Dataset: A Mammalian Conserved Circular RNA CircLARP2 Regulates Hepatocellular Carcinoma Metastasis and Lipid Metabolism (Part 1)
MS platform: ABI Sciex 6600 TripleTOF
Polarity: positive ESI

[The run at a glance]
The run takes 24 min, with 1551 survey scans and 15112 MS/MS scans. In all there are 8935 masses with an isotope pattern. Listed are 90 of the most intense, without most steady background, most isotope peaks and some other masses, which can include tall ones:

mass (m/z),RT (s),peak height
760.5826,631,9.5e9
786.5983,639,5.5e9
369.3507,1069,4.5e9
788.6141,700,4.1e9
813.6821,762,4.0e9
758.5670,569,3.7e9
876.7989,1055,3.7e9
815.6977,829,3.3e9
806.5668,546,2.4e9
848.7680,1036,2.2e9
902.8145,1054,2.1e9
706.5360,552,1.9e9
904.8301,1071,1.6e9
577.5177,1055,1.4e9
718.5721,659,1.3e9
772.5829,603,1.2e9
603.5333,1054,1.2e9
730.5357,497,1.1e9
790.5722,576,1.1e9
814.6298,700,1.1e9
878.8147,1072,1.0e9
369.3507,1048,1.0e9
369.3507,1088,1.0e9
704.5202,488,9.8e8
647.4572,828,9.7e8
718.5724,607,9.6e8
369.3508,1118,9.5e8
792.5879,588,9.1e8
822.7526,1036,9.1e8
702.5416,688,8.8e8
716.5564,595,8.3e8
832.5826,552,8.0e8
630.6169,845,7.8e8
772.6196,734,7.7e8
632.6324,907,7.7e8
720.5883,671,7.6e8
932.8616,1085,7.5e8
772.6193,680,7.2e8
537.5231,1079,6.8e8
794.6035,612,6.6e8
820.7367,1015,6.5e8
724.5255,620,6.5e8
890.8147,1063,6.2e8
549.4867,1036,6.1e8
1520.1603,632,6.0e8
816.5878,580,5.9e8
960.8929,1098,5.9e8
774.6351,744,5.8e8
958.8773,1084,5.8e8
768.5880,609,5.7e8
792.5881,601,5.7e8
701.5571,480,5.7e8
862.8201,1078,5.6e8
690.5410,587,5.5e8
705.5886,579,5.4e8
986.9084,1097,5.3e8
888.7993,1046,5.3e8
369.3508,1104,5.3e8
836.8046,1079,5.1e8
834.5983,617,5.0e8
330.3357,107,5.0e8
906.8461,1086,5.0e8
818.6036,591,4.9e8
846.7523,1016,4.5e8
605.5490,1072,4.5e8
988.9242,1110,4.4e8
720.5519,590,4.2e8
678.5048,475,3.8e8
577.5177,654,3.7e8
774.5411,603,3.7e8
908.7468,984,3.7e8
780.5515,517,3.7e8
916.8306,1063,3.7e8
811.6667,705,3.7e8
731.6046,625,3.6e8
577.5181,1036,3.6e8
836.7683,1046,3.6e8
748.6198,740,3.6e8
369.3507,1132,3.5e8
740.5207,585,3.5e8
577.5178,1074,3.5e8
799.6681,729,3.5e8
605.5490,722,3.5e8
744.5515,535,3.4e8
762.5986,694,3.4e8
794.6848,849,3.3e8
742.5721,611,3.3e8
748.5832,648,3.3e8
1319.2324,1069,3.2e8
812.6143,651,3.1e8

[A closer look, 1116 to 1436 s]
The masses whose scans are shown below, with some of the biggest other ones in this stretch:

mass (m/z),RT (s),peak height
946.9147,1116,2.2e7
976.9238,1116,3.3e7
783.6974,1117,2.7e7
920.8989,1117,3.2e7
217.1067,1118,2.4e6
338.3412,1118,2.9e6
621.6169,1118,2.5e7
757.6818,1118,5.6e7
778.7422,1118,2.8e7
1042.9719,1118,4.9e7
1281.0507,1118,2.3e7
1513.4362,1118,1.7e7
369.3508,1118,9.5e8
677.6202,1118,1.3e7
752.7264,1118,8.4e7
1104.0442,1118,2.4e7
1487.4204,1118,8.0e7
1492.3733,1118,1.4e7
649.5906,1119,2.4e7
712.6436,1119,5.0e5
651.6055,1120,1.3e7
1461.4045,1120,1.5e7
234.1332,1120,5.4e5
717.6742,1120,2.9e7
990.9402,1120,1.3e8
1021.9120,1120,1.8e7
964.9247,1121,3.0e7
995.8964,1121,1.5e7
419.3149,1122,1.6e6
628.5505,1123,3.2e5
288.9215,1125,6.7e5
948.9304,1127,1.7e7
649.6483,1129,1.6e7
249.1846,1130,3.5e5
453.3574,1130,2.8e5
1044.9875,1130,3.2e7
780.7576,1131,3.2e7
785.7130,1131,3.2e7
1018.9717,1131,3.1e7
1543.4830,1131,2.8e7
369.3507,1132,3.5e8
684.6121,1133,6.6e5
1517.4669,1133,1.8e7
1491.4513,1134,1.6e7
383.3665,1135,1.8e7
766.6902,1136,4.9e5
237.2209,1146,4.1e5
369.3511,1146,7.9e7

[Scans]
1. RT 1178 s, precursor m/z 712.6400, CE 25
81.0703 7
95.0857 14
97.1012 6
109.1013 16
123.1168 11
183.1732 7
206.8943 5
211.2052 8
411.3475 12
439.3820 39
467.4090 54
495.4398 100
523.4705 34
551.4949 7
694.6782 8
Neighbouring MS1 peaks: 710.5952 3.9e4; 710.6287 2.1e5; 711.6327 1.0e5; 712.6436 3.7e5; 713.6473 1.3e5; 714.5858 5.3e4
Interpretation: Likely formula C43H82O6 ([M+NH4]+, ion C43H86NO6+). Estimated probability 0.98. Likely class: Glycerolipids.
Assigned peaks:
  m/z 81.0703 C6H9+
  m/z 95.0857 C7H11+
  m/z 97.1012 C7H13+
  m/z 109.1013 C8H13+
  m/z 123.1168 C9H15+
  m/z 211.2052 C14H27O+
  m/z 411.3475 C25H47O4+
  m/z 467.4090 C29H55O4+
  m/z 495.4398 C31H59O4+

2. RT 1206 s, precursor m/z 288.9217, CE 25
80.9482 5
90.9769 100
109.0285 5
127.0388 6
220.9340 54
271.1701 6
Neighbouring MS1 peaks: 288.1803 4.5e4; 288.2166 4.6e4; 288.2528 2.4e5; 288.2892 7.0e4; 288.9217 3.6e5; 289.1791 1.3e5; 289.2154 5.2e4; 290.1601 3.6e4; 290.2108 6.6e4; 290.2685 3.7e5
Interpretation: No confident formula. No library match.

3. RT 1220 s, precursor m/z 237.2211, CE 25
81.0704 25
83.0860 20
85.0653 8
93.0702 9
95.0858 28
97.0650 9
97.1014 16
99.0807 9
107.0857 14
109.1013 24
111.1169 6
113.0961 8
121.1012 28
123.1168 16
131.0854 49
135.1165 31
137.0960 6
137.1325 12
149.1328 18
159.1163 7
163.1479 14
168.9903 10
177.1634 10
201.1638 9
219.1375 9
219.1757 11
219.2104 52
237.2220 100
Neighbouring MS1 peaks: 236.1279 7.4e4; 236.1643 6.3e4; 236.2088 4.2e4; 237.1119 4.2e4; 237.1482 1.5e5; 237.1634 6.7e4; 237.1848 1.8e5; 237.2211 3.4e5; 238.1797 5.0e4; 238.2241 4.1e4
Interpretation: Ion formula C16H29O+; adduct and structure open. Estimated probability 1.00.
Assigned peaks:
  m/z 81.0704 C6H9+
  m/z 83.0860 C6H11+
  m/z 85.0653 C5H9O+
  m/z 93.0702 C7H9+
  m/z 95.0858 C7H11+
  m/z 97.0650 C6H9O+
  m/z 97.1014 C7H13+
  m/z 99.0807 C6H11O+
  m/z 107.0857 C8H11+
  m/z 109.1013 C8H13+
  m/z 111.1169 C8H15+
  m/z 113.0961 C7H13O+
  m/z 121.1012 C9H13+
  m/z 123.1168 C9H15+
  m/z 135.1165 C10H15+
  m/z 137.0960 C9H13O+
  m/z 137.1325 C10H17+
  m/z 149.1328 C11H17+ (loss of C5H12O)
  m/z 163.1479 C12H19+ (loss of C4H10O)
  m/z 177.1634 C13H21+ (loss of C3H8O)
  m/z 219.2104 C16H27+ (loss of H2O)
  m/z 237.2220 precursor

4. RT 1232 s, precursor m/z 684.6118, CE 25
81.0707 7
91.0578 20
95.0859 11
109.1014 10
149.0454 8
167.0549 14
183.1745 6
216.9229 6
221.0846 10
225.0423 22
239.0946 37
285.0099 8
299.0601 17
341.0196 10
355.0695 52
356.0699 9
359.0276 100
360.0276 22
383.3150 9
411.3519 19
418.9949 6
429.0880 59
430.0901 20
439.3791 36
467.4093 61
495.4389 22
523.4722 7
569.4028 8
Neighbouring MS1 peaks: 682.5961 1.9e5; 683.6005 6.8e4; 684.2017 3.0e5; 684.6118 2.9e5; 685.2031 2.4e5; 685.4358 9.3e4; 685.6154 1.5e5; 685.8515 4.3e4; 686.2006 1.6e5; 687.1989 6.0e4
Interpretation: Reads as siloxane background ion. Estimated probability 0.95. The spectrum may be mixed.

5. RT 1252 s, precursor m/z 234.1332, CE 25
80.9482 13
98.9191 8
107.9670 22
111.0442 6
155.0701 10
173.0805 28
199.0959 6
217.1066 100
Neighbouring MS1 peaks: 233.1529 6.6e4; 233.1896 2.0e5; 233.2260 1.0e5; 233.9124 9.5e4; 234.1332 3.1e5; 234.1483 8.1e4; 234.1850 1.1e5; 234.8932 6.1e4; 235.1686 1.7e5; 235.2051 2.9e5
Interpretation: [M+NH4]+ of C10H16O5, probably Lactone G (AA-DEG), O=C1CCCCC(=O)OCCOCCO1. Estimated probability 0.82. The spectrum may be mixed.
Ranked candidates for C10H16O5 [M+NH4]+:
  Lactone G (AA-DEG), O=C1CCCCC(=O)OCCOCCO1: 82%
  something else: 18%
Assigned peaks:
  m/z 111.0442 C6H7O2+
  m/z 155.0701 C8H11O3+
  m/z 173.0805 C8H13O4+ (loss of C2H7NO)
  m/z 199.0959 C10H15O4+ (loss of H2O + NH3)
  m/z 217.1066 C10H17O5+ (loss of NH3)

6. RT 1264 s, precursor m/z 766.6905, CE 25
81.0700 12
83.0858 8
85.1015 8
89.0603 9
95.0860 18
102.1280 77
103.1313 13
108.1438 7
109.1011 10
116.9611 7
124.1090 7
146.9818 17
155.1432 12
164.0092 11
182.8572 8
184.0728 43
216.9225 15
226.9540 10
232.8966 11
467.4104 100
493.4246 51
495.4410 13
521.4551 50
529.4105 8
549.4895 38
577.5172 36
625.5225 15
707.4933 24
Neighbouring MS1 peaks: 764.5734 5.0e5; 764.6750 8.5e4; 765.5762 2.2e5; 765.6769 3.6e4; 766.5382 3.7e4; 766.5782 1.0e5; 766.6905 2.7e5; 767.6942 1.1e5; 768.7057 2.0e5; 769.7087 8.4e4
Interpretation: Formula only (level 4): ion C47H92NO6+; adduct uncertain.
Assigned peaks:
  m/z 81.0700 C6H9+
  m/z 83.0858 C6H11+
  m/z 85.1015 C6H13+
  m/z 95.0860 C7H11+
  m/z 102.1280 C6H16N+
  m/z 109.1011 C8H13+
  m/z 155.1432 C10H19O+
  m/z 467.4104 C29H55O4+
  m/z 493.4246 C31H57O4+
  m/z 495.4410 C31H59O4+
  m/z 521.4551 C33H61O4+
  m/z 549.4895 C35H65O4+

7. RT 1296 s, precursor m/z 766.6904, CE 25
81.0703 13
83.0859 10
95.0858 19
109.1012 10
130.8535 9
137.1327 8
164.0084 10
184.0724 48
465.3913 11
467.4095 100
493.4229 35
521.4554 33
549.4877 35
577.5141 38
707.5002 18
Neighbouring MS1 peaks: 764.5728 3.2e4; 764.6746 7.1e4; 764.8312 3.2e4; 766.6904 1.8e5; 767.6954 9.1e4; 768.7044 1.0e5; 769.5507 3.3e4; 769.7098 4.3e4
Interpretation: Level 3: TG 44:1 | C47H88O6 | [M+NH4]+.
Assigned peaks:
  m/z 81.0703 C6H9+
  m/z 83.0859 C6H11+
  m/z 95.0858 C7H11+
  m/z 109.1012 C8H13+
  m/z 137.1327 C10H17+
  m/z 467.4095 C29H55O4+
  m/z 521.4554 C33H61O4+
  m/z 549.4877 C35H65O4+

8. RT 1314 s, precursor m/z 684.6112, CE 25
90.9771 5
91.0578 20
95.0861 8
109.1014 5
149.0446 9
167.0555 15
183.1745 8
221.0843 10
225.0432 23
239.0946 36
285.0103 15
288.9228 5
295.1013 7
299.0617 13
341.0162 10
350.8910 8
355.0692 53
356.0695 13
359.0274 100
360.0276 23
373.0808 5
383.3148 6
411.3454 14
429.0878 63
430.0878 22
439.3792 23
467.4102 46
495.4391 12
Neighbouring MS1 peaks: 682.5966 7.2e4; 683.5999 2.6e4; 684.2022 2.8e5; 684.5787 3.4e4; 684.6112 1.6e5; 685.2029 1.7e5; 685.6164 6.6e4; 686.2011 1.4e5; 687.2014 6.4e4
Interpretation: Reads as siloxane background ion. Estimated probability 0.95. The spectrum may be mixed.

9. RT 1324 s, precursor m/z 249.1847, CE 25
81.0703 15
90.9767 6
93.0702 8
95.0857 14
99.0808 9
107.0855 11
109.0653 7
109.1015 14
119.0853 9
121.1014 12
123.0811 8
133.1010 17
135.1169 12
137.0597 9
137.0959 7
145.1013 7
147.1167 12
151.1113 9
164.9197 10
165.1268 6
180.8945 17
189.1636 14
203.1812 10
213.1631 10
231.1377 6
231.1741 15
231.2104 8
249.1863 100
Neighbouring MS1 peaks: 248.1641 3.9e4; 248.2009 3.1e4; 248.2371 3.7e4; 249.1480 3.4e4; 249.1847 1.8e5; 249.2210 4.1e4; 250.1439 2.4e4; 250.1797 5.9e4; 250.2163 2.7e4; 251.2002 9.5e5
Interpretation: Ion formula C16H25O2+; adduct and structure open. Estimated probability 1.00.
Assigned peaks:
  m/z 81.0703 C6H9+
  m/z 93.0702 C7H9+
  m/z 95.0857 C7H11+
  m/z 99.0808 C6H11O+
  m/z 107.0855 C8H11+
  m/z 109.0653 C7H9O+
  m/z 109.1015 C8H13+
  m/z 119.0853 C9H11+
  m/z 121.1014 C9H13+
  m/z 123.0811 C8H11O+
  m/z 133.1010 C10H13+
  m/z 135.1169 C10H15+
  m/z 137.0597 C8H9O2+
  m/z 137.0959 C9H13O+
  m/z 145.1013 C11H13+
  m/z 147.1167 C11H15+
  m/z 151.1113 C10H15O+ (loss of C6H10O)
  m/z 165.1268 C11H17O+ (loss of C5H8O)
  m/z 189.1636 C14H21+ (loss of C2H4O2)
  m/z 213.1631 C16H21+ (loss of 2 H2O)
  m/z 231.1741 C16H23O+ (loss of H2O)
  m/z 249.1863 precursor

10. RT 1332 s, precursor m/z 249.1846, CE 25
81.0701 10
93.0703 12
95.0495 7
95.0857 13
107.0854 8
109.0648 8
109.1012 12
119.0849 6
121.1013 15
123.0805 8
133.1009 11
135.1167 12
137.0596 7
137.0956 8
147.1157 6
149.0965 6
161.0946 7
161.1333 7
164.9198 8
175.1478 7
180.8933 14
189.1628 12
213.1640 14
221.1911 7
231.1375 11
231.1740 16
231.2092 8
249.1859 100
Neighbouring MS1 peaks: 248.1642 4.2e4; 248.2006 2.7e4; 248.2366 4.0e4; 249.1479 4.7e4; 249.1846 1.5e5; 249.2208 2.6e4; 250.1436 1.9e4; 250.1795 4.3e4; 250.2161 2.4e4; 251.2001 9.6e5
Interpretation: Ion formula C16H25O2+; adduct and structure open. Estimated probability 1.00.
Assigned peaks:
  m/z 81.0701 C6H9+
  m/z 93.0703 C7H9+
  m/z 95.0495 C6H7O+
  m/z 95.0857 C7H11+
  m/z 107.0854 C8H11+
  m/z 109.0648 C7H9O+
  m/z 109.1012 C8H13+
  m/z 119.0849 C9H11+
  m/z 121.1013 C9H13+
  m/z 123.0805 C8H11O+
  m/z 133.1009 C10H13+
  m/z 135.1167 C10H15+
  m/z 137.0596 C8H9O2+
  m/z 137.0956 C9H13O+
  m/z 149.0965 C10H13O+
  m/z 161.1333 C12H17+ (loss of C4H8O2)
  m/z 175.1478 C13H19+ (loss of C3H6O2)
  m/z 213.1640 C16H21+ (loss of 2 H2O)
  m/z 221.1911 C15H25O+ (loss of CO)
  m/z 231.1740 C16H23O+ (loss of H2O)
  m/z 249.1859 precursor

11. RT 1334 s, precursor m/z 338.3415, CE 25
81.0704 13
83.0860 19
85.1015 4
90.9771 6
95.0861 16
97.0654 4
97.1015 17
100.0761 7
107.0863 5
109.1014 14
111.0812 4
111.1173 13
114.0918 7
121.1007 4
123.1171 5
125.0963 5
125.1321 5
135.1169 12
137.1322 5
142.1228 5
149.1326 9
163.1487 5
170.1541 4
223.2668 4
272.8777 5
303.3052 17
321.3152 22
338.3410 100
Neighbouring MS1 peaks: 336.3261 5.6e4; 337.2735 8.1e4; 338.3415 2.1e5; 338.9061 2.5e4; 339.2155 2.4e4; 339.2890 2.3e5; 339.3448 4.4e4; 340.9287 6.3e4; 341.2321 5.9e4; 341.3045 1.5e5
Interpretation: [M+H]+ of FA 22:1 amide, C22H43NO. Estimated probability 0.94.
Assigned peaks:
  m/z 81.0704 C6H9+
  m/z 83.0860 C6H11+
  m/z 85.1015 C6H13+
  m/z 95.0861 C7H11+
  m/z 97.0654 C6H9O+
  m/z 97.1015 C7H13+
  m/z 100.0761 C5H10NO+
  m/z 107.0863 C8H11+
  m/z 109.1014 C8H13+
  m/z 111.0812 C7H11O+
  m/z 111.1173 C8H15+
  m/z 114.0918 C6H12NO+
  m/z 121.1007 C9H13+
  m/z 123.1171 C9H15+
  m/z 125.0963 C8H13O+
  m/z 125.1321 C9H17+
  m/z 135.1169 C10H15+
  m/z 137.1322 C10H17+
  m/z 142.1228 C8H16NO+
  m/z 149.1326 C11H17+
  m/z 163.1487 C12H19+
  m/z 170.1541 C10H20NO+
  m/z 303.3052 C22H39+ (loss of H2O + NH3)
  m/z 321.3152 C22H41O+ (loss of NH3)
  m/z 338.3410 precursor

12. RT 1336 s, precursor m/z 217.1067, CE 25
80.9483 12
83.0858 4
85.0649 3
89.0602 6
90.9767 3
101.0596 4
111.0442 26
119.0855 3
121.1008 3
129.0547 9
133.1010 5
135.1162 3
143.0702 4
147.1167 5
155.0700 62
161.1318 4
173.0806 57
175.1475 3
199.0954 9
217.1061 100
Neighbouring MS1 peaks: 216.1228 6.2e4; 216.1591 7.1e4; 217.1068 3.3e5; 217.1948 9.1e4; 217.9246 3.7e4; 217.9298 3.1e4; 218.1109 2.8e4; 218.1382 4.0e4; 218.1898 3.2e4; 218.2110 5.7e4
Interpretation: Ion formula C10H17O5+; adduct and structure open. Estimated probability 0.95.
Assigned peaks:
  m/z 83.0858 C6H11+
  m/z 85.0649 C5H9O+
  m/z 89.0602 C4H9O2+
  m/z 101.0596 C5H9O2+
  m/z 111.0442 C6H7O2+
  m/z 119.0855 C9H11+
  m/z 121.1008 C9H13+ (loss of CH4O5)
  m/z 129.0547 C6H9O3+ (loss of C4H8O2)
  m/z 143.0702 C7H11O3+ (loss of C3H6O2)
  m/z 155.0700 C8H11O3+ (loss of C2H6O2)
  m/z 173.0806 C8H13O4+ (loss of C2H4O)
  m/z 217.1061 precursor

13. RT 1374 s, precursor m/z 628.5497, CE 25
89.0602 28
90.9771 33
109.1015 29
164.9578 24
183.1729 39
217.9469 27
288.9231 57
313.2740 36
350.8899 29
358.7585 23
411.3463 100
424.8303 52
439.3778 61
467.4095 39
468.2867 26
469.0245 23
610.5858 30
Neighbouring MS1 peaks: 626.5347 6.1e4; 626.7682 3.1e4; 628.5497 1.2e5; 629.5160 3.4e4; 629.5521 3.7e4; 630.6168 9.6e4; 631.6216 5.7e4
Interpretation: Level 3: TG 34:0 | C37H70O6 | [M+NH4]+. Sum composition; the individual chains are not resolved.
Assigned peaks:
  m/z 109.1015 C8H13+
  m/z 313.2740 C19H37O3+
  m/z 411.3463 C25H47O4+
  m/z 439.3778 C27H51O4+
  m/z 467.4095 C29H55O4+

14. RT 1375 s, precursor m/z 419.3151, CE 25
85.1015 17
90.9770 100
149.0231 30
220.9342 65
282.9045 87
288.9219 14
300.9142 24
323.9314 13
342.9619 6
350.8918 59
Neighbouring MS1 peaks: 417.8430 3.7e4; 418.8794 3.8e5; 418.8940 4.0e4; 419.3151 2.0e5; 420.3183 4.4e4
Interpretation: Ion formula C26H43O4+; adduct and structure open. Much of the strong signal is not assigned to this ion. The spectrum may be mixed.

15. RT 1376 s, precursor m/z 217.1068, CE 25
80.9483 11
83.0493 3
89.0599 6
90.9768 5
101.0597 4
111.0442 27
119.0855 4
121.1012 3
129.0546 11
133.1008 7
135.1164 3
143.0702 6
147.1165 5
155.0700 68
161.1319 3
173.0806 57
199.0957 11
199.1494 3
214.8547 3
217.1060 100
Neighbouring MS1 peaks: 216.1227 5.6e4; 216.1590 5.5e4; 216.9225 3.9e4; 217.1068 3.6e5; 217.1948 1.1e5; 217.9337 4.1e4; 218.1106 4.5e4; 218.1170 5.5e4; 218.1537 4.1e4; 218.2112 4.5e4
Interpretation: Ion formula C10H17O5+; adduct and structure open. Estimated probability 0.95.
Assigned peaks:
  m/z 83.0493 C5H7O+
  m/z 89.0599 C4H9O2+
  m/z 101.0597 C5H9O2+
  m/z 111.0442 C6H7O2+
  m/z 119.0855 C9H11+
  m/z 121.1012 C9H13+ (loss of CH4O5)
  m/z 129.0546 C6H9O3+ (loss of C4H8O2)
  m/z 143.0702 C7H11O3+ (loss of C3H6O2)
  m/z 155.0700 C8H11O3+ (loss of C2H6O2)
  m/z 173.0806 C8H13O4+ (loss of C2H4O)
  m/z 199.0957 C10H15O4+ (loss of H2O)
  m/z 217.1060 precursor

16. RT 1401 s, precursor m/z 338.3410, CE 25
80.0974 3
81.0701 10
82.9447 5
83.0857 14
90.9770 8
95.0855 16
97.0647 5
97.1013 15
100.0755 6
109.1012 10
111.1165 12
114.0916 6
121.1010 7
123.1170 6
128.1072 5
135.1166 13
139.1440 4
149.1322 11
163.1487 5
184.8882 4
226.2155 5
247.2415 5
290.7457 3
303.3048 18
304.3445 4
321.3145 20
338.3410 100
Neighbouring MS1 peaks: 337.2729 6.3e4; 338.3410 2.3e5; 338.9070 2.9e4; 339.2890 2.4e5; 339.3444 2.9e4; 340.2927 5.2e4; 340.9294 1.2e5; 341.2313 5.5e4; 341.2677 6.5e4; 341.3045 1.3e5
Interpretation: [M+H]+ of FA 22:1 amide, C22H43NO. Estimated probability 0.94.
Assigned peaks:
  m/z 81.0701 C6H9+
  m/z 83.0857 C6H11+
  m/z 95.0855 C7H11+
  m/z 97.0647 C6H9O+
  m/z 97.1013 C7H13+
  m/z 100.0755 C5H10NO+
  m/z 109.1012 C8H13+
  m/z 111.1165 C8H15+
  m/z 114.0916 C6H12NO+
  m/z 121.1010 C9H13+
  m/z 123.1170 C9H15+
  m/z 128.1072 C7H14NO+
  m/z 135.1166 C10H15+
  m/z 149.1322 C11H17+
  m/z 163.1487 C12H19+
  m/z 303.3048 C22H39+ (loss of H2O + NH3)
  m/z 321.3145 C22H41O+ (loss of NH3)
  m/z 338.3410 precursor

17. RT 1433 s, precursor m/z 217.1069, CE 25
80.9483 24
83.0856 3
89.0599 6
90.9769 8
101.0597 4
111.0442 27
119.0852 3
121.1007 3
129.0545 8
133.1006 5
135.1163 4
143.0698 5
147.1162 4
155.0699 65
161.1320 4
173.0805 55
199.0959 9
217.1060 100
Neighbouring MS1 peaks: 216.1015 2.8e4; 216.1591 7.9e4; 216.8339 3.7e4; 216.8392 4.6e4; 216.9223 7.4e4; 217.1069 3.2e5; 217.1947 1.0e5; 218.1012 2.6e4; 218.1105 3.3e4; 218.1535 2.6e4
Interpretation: Ion formula C10H17O5+; adduct and structure open. Estimated probability 0.95.
Assigned peaks:
  m/z 83.0856 C6H11+
  m/z 89.0599 C4H9O2+
  m/z 101.0597 C5H9O2+
  m/z 111.0442 C6H7O2+
  m/z 119.0852 C9H11+
  m/z 121.1007 C9H13+ (loss of CH4O5)
  m/z 129.0545 C6H9O3+ (loss of C4H8O2)
  m/z 143.0698 C7H11O3+ (loss of C3H6O2)
  m/z 155.0699 C8H11O3+ (loss of C2H6O2)
  m/z 173.0805 C8H13O4+ (loss of C2H4O)
  m/z 199.0959 C10H15O4+ (loss of H2O)
  m/z 217.1060 precursor

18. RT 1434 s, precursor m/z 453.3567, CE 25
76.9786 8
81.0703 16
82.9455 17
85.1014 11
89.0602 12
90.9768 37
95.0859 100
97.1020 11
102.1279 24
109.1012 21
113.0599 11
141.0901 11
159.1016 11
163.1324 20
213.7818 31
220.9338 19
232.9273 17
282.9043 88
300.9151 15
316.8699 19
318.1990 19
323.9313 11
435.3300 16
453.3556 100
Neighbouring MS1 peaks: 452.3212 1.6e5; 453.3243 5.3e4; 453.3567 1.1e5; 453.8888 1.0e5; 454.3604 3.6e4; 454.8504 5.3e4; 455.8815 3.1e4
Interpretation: Best ion formula, uncertain: C27H49O5+.

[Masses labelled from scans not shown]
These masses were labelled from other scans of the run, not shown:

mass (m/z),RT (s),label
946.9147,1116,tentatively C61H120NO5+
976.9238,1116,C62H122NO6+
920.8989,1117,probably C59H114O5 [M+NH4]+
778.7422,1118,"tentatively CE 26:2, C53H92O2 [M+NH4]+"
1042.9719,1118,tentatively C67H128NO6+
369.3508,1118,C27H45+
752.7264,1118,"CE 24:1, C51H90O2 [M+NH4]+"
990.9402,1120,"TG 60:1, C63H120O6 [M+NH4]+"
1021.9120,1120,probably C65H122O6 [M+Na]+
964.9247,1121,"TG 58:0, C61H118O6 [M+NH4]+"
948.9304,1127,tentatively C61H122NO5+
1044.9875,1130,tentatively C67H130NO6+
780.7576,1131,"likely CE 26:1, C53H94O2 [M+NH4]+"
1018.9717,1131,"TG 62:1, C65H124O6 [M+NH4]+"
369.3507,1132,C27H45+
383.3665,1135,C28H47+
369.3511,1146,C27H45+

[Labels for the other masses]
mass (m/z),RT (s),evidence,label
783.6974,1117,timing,probably [M+Na]+ of the molecule that gives 778.7422 (tentatively CE 26:2)
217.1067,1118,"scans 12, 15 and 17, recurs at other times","C10H17O5+ (perhaps background, or a peak's tail)"
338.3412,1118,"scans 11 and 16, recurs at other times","FA 22:1 amide, C22H43NO [M+H]+, usually a lab contaminant (perhaps background, or a peak's tail)"
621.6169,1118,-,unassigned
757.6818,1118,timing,probably [M+Na]+ of the molecule that gives 752.7264 (CE 24:1)
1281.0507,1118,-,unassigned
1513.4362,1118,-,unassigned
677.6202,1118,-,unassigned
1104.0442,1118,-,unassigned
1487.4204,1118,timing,probably [2M+NH4]+ of the molecule that gives 752.7264 (CE 24:1)
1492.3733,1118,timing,probably [2M+Na]+ of the molecule that gives 752.7264 (CE 24:1)
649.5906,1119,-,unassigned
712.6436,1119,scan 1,probably C43H82O6 [M+NH4]+
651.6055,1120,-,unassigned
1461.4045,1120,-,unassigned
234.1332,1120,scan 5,"likely Lactone G (AA-DEG), C10H16O5 [M+NH4]+ (the spectrum may be mixed), usually a lab contaminant"
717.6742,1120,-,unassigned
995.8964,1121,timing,probably [M+Na]+ of the molecule that gives 990.9402 (TG 60:1)
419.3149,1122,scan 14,probably C26H43O4+ (the spectrum may be mixed)
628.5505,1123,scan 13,"TG 34:0, C37H70O6 [M+NH4]+"
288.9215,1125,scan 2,unassigned
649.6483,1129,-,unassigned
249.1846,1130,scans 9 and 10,C16H25O2+
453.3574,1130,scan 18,tentatively C27H49O5+
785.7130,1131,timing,probably [M+Na]+ of the molecule that gives 780.7576 (likely CE 26:1)
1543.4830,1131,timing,probably [2M+NH4]+ of the molecule that gives 780.7576 (likely CE 26:1)
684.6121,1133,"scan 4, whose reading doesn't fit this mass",unassigned
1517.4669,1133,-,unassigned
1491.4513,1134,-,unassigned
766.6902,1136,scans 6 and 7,"TG 44:1, C47H88O6 [M+NH4]+"
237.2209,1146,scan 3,C16H29O+

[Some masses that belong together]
- At 1118 s, 2 masses probably come from one molecule, tentatively CE 26:2 (C53H92O2): 778.7422 [M+NH4]+ and 783.6974 [M+Na]+.
- At 1118 s, 4 masses probably come from one molecule, CE 24:1 (C51H90O2): 752.7264 [M+NH4]+, 757.6818 [M+Na]+, 1492.3733 [2M+Na]+ and 1487.4204 [2M+NH4]+.
- At 1120 s, 2 masses probably come from one molecule, TG 60:1 (C63H120O6): 990.9402 [M+NH4]+ and 995.8964 [M+Na]+.
- At 1131 s, 3 masses probably come from one molecule, likely CE 26:1 (C53H94O2): 780.7576 [M+NH4]+, 785.7130 [M+Na]+ and 1543.4830 [2M+NH4]+.